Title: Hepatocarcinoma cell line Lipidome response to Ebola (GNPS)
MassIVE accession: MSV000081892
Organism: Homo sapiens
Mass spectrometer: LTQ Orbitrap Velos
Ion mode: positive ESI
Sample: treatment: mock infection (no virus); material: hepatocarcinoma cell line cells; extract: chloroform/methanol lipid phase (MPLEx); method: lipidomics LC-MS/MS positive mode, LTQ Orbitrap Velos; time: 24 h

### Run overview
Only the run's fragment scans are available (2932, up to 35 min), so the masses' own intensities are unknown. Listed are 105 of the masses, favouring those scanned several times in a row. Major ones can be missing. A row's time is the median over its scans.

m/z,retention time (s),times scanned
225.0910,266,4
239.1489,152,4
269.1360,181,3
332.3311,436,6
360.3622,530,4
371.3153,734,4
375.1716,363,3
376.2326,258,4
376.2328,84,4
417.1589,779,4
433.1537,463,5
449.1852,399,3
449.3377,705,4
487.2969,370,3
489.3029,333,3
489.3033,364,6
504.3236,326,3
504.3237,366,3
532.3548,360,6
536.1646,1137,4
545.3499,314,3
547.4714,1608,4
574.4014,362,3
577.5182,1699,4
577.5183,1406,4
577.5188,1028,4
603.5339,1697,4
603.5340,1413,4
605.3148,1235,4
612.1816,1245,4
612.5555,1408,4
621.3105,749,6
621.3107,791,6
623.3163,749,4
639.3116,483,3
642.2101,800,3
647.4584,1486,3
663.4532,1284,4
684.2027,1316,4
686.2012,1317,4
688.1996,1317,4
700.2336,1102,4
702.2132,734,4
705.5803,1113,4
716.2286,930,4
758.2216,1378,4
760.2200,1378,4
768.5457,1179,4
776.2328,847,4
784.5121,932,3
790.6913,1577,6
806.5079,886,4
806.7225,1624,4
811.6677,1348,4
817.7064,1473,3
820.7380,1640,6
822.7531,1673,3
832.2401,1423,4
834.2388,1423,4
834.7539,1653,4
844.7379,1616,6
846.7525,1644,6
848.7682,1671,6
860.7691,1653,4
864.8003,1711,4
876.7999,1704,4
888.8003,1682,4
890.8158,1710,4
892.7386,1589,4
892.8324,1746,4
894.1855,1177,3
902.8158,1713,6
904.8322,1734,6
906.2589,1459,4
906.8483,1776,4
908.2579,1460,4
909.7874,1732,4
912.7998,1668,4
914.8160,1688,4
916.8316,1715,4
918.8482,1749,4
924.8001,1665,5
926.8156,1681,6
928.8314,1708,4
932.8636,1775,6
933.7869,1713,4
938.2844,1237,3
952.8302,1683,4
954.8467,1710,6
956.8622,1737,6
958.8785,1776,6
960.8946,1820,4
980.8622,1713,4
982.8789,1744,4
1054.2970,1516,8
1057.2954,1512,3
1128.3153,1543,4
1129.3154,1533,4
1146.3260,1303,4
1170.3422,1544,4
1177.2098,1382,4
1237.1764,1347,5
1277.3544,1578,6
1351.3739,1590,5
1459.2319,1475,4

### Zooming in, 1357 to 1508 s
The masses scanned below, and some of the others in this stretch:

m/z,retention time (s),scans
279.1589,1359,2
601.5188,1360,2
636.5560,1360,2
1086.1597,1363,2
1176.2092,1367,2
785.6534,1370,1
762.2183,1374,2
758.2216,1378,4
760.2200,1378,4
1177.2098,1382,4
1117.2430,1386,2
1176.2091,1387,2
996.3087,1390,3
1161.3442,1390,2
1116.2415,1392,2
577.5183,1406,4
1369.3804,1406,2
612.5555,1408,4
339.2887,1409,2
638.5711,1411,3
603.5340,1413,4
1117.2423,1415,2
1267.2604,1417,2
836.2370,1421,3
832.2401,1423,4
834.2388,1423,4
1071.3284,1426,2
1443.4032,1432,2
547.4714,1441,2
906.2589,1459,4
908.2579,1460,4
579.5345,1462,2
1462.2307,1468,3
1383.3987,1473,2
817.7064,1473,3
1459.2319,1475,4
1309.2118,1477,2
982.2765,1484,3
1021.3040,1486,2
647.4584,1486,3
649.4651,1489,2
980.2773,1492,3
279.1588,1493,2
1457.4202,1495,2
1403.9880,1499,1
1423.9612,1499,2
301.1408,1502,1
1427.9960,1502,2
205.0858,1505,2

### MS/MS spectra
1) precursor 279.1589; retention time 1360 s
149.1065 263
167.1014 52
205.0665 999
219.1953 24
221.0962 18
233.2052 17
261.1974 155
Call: Tentative composition C16H23O4+. A better scan would help confirm this. Some main peaks are unassigned, so the spectrum may be mixed.

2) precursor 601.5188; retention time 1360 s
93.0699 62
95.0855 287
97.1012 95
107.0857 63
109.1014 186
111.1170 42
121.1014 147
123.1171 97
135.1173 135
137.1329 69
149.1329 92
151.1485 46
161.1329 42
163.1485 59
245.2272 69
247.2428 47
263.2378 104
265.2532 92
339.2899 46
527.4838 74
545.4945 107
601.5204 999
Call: Tentative composition C39H69O4+. Confidence 0.85.
Fragment ions:
93.0699: C7H9+
95.0855: C7H11+
97.1012: C7H13+
107.0857: C8H11+
109.1014: C8H13+
111.1170: C8H15+
121.1014: C9H13+
123.1171: C9H15+
135.1173: C10H15+
137.1329: C10H17+
149.1329: C11H17+
151.1485: C11H19+
161.1329: C12H17+
163.1485: C12H19+
245.2272: C18H29+
247.2428: C18H31+
263.2378: C18H31O+
265.2532: C18H33O+
339.2899: C21H39O3+
527.4838: C36H63O2+ (C3H6O2 lost)
545.4945: C36H65O3+ (C3H4O lost)
601.5204: precursor

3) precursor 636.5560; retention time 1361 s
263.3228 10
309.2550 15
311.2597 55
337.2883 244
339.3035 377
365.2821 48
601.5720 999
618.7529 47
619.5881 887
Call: Reads as inorganic or metal-containing ion. Confidence 0.80.

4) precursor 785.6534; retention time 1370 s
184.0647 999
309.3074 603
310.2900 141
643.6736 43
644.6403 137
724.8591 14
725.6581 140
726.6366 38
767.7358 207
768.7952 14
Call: A weak lead: PE-Cer 43:2;O2, C45H89N2O6P, [M+H]+. Confidence 0.61.

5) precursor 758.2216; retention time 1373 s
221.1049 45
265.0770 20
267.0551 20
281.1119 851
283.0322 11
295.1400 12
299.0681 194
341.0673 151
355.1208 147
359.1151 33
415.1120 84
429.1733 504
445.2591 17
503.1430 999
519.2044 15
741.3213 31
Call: Reads as siloxane background ion. A better scan would help confirm this. Confidence 0.93.

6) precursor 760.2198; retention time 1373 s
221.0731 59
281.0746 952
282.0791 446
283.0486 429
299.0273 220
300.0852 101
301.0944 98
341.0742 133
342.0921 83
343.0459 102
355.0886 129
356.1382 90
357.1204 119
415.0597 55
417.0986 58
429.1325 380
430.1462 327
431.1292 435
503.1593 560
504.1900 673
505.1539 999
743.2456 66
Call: Reads as siloxane background ion. A better scan would help confirm this. Confidence 0.93.

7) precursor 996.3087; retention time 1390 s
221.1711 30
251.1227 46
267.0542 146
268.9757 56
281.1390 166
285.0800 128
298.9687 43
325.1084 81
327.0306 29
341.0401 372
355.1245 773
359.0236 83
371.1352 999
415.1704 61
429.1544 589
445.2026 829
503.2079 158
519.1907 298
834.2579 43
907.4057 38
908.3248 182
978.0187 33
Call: Reads as siloxane background ion. A better scan would help confirm this. Confidence 0.93.

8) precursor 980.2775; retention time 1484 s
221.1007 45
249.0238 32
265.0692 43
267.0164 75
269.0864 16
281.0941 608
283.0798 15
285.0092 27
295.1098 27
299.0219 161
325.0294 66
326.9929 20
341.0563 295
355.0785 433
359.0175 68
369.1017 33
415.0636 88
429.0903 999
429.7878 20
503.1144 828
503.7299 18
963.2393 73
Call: Reads as siloxane background ion. A better scan would help confirm this. Confidence 0.93.

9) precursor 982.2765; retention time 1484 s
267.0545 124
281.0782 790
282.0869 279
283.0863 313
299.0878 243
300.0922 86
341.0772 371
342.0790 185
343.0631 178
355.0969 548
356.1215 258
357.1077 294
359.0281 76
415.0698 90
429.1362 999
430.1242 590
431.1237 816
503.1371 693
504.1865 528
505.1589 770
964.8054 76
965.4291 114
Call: Tentative composition C43H52NO25+. A better scan would help confirm this. Confidence 0.67.
Fragment ions:
355.0969: C23H15O4+
429.1362: C29H19NO3+•
503.1371: C31H21NO6+•
504.1865: C25H30NO10+
505.1589: C39H21O+

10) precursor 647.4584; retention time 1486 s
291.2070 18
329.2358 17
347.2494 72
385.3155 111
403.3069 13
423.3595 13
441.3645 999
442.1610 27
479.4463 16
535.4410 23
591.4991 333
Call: [M+H]+ of C42H63O3P; best candidate, uncertain: Irgafos 168, CC(C)(C)c1ccc(OP(Oc2ccc(C(C)(C)C)cc2C(C)(C)C)Oc2ccc(C(C)(C)C)cc2C(C)(C)C)c(C(C)(C)C)c1. Confidence 0.53. Likely class: Benzene and substituted derivatives. A better scan would help confirm this.
Possible structures for C42H63O3P [M+H]+ (probability):
Irgafos 168, CC(C)(C)c1ccc(OP(Oc2ccc(C(C)(C)C)cc2C(C)(C)C)Oc2ccc(C(C)(C)C)cc2C(C)(C)C)c(C(C)(C)C)c1 0.53
tris(3,5-ditert-butylphenyl) phosphite, CC(C)(C)c1cc(OP(Oc2cc(C(C)(C)C)cc(C(C)(C)C)c2)Oc2cc(C(C)(C)C)cc(C(C)(C)C)c2)cc(C(C)(C)C)c1 0.03
other 0.44

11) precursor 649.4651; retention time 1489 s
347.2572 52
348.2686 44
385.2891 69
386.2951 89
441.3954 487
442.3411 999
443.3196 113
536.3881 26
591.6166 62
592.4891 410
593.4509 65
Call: The ion is C42H64O3P+. What was isolated is the M+2 isotope of that ion.

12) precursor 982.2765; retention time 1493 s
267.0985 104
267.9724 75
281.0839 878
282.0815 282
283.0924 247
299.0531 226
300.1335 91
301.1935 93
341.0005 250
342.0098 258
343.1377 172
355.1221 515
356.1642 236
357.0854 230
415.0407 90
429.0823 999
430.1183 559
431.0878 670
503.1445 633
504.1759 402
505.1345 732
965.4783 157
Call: Tentative composition C43H52NO25+. A better scan would help confirm this. Confidence 0.74.
Fragment ions:
281.0839: C20H11NO+•
282.0815: C9H16NO9+
341.0005: C12H7NO11+•
342.0098: C12H8NO11+
356.1642: C24H22NO2+
357.0854: C18H15NO7+•
429.0823: C21H17O10+
430.1183: C14H24NO14+
504.1759: C39H22N+
505.1345: C24H25O12+

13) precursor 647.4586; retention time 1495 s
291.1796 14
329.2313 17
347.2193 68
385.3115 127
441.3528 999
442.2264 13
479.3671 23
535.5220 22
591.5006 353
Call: [M+H]+ of C42H63O3P; best candidate, uncertain: Irgafos 168, CC(C)(C)c1ccc(OP(Oc2ccc(C(C)(C)C)cc2C(C)(C)C)Oc2ccc(C(C)(C)C)cc2C(C)(C)C)c(C(C)(C)C)c1. A better scan would help confirm this. Confidence 0.65.
Fragment ions:
441.3528: C33H45+
Possible structures for C42H63O3P [M+H]+ (probability):
Irgafos 168, CC(C)(C)c1ccc(OP(Oc2ccc(C(C)(C)C)cc2C(C)(C)C)Oc2ccc(C(C)(C)C)cc2C(C)(C)C)c(C(C)(C)C)c1 0.65
other 0.35

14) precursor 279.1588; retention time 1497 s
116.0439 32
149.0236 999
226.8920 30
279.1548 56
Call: Ion C16H23O4+, likely [M+H]+ of C16H22O4; structure open. Confidence 0.77. Likely class: Benzene and substituted derivatives.
Fragment ions:
149.0236: C8H5O3+
Possible structures for C16H22O4 [M+H]+ (probability):
Dibutyl phthalate, CCCCOC(=O)c1ccccc1C(=O)OCCCC 0.27
Octyl hydrogen phthalate, CCCCCCCCOC(=O)c1ccccc1C(=O)O 0.07
Diisobutyl phthalate, CC(C)COC(=O)c1ccccc1C(=O)OCC(C)C 0.07
other 0.59

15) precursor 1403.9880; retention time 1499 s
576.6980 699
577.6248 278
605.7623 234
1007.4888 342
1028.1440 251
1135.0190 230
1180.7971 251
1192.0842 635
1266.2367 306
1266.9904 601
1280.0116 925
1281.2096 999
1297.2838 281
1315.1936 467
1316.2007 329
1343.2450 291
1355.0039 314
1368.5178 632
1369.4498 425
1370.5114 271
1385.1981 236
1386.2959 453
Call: Tentative composition C77H145O17P2+. This ion alone may not settle the call.

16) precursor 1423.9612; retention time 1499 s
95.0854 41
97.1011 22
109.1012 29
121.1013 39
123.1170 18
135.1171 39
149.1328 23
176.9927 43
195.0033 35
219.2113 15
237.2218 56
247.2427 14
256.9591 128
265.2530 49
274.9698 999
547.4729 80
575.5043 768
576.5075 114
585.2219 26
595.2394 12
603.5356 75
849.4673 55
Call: A weak lead: CL 68:4, C77H142O17P2, [M+Na]+. Confidence 0.53.
Fragment ions:
95.0854: C7H11+
176.9927: C3H7NaO5P+
237.2218: C16H29O+
256.9591: C3H8NaO8P2+
265.2530: C18H33O+
274.9698: C3H10NaO9P2+

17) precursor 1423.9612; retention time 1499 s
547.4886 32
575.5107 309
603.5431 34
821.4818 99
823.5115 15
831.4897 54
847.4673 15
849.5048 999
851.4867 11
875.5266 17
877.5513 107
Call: Tentative composition C77H142NaO17P2+. A better scan would help confirm this. Some main peaks are unassigned, so the spectrum may be mixed.

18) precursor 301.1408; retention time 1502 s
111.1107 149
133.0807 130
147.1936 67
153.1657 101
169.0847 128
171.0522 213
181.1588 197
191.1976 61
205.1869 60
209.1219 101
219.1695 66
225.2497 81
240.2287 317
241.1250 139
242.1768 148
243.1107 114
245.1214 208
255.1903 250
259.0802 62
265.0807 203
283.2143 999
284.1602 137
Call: Tentative composition C16H22NaO4+. A better scan would help confirm this. Some main peaks are unassigned, so the spectrum may be mixed.

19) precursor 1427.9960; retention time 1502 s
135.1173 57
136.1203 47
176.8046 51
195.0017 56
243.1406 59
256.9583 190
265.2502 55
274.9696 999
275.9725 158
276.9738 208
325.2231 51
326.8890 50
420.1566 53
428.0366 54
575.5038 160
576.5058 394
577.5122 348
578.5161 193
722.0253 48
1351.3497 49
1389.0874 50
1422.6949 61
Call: Tentative composition C79H145O17P2+. This spectrum alone may not be enough to confirm it.

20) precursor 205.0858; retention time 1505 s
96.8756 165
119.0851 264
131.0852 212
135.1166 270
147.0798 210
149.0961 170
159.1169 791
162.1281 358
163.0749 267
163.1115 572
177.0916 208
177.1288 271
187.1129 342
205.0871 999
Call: Tentative composition C12H13O3+. A better scan would help confirm this.

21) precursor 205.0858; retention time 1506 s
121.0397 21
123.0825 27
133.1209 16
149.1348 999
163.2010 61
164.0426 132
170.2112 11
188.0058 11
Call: Tentative composition C12H13O3+. A better scan would help confirm this. Some main peaks are unassigned, so the spectrum may be mixed.

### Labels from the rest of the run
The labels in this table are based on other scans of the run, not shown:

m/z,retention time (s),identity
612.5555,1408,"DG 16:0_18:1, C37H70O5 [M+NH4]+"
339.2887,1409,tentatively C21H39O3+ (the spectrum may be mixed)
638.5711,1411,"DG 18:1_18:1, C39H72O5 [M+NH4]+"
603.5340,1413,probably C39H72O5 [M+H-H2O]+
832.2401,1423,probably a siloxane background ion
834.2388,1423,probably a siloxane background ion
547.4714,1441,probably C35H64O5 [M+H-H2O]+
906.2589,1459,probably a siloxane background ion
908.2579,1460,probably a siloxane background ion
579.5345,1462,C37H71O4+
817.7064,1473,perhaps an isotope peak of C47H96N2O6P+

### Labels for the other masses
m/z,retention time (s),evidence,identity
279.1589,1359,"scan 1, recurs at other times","tentatively C16H23O4+ (the spectrum may be mixed) (perhaps background, or a peak's tail)"
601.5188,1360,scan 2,tentatively C39H69O4+
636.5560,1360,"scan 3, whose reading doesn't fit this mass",not assigned
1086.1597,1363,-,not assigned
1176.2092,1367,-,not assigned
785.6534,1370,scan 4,"tentatively PE-Cer 43:2;O2, C45H89N2O6P [M+H]+"
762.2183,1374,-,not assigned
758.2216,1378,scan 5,probably a siloxane background ion
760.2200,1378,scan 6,probably a siloxane background ion
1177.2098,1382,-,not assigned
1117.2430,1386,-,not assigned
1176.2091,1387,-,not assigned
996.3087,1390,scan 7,probably a siloxane background ion
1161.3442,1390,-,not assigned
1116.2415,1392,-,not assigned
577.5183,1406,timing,probably [M+H-H2O]+ of the molecule that gives 612.5555 (DG 16:0_18:1)
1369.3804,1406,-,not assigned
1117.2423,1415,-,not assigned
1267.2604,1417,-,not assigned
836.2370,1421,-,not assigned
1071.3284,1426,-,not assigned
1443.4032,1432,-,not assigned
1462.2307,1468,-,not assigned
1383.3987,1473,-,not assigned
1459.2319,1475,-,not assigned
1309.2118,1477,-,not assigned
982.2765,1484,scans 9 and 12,tentatively C43H52NO25+
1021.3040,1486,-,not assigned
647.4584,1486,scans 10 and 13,"tentatively Irgafos 168, C42H63O3P [M+H]+, usually a lab contaminant"
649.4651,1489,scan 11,perhaps an isotope peak of C42H64O3P+
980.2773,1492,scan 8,probably a siloxane background ion
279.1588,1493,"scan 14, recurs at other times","probably C16H22O4 [M+H]+ (perhaps background, or a peak's tail)"
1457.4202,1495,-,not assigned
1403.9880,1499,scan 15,tentatively C77H145O17P2+
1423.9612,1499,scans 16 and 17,"tentatively CL 68:4, C77H142O17P2 [M+Na]+"
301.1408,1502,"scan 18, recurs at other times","tentatively C16H22NaO4+ (the spectrum may be mixed) (perhaps background, or a peak's tail)"
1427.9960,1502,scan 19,tentatively C79H145O17P2+
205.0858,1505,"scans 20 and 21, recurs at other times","tentatively C12H13O3+ (perhaps background, or a peak's tail)"

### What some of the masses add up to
- At 1408 s, 2 masses probably come from one molecule, DG 16:0_18:1 (C37H70O5): 612.5555 [M+NH4]+ and 577.5183 [M+H-H2O]+.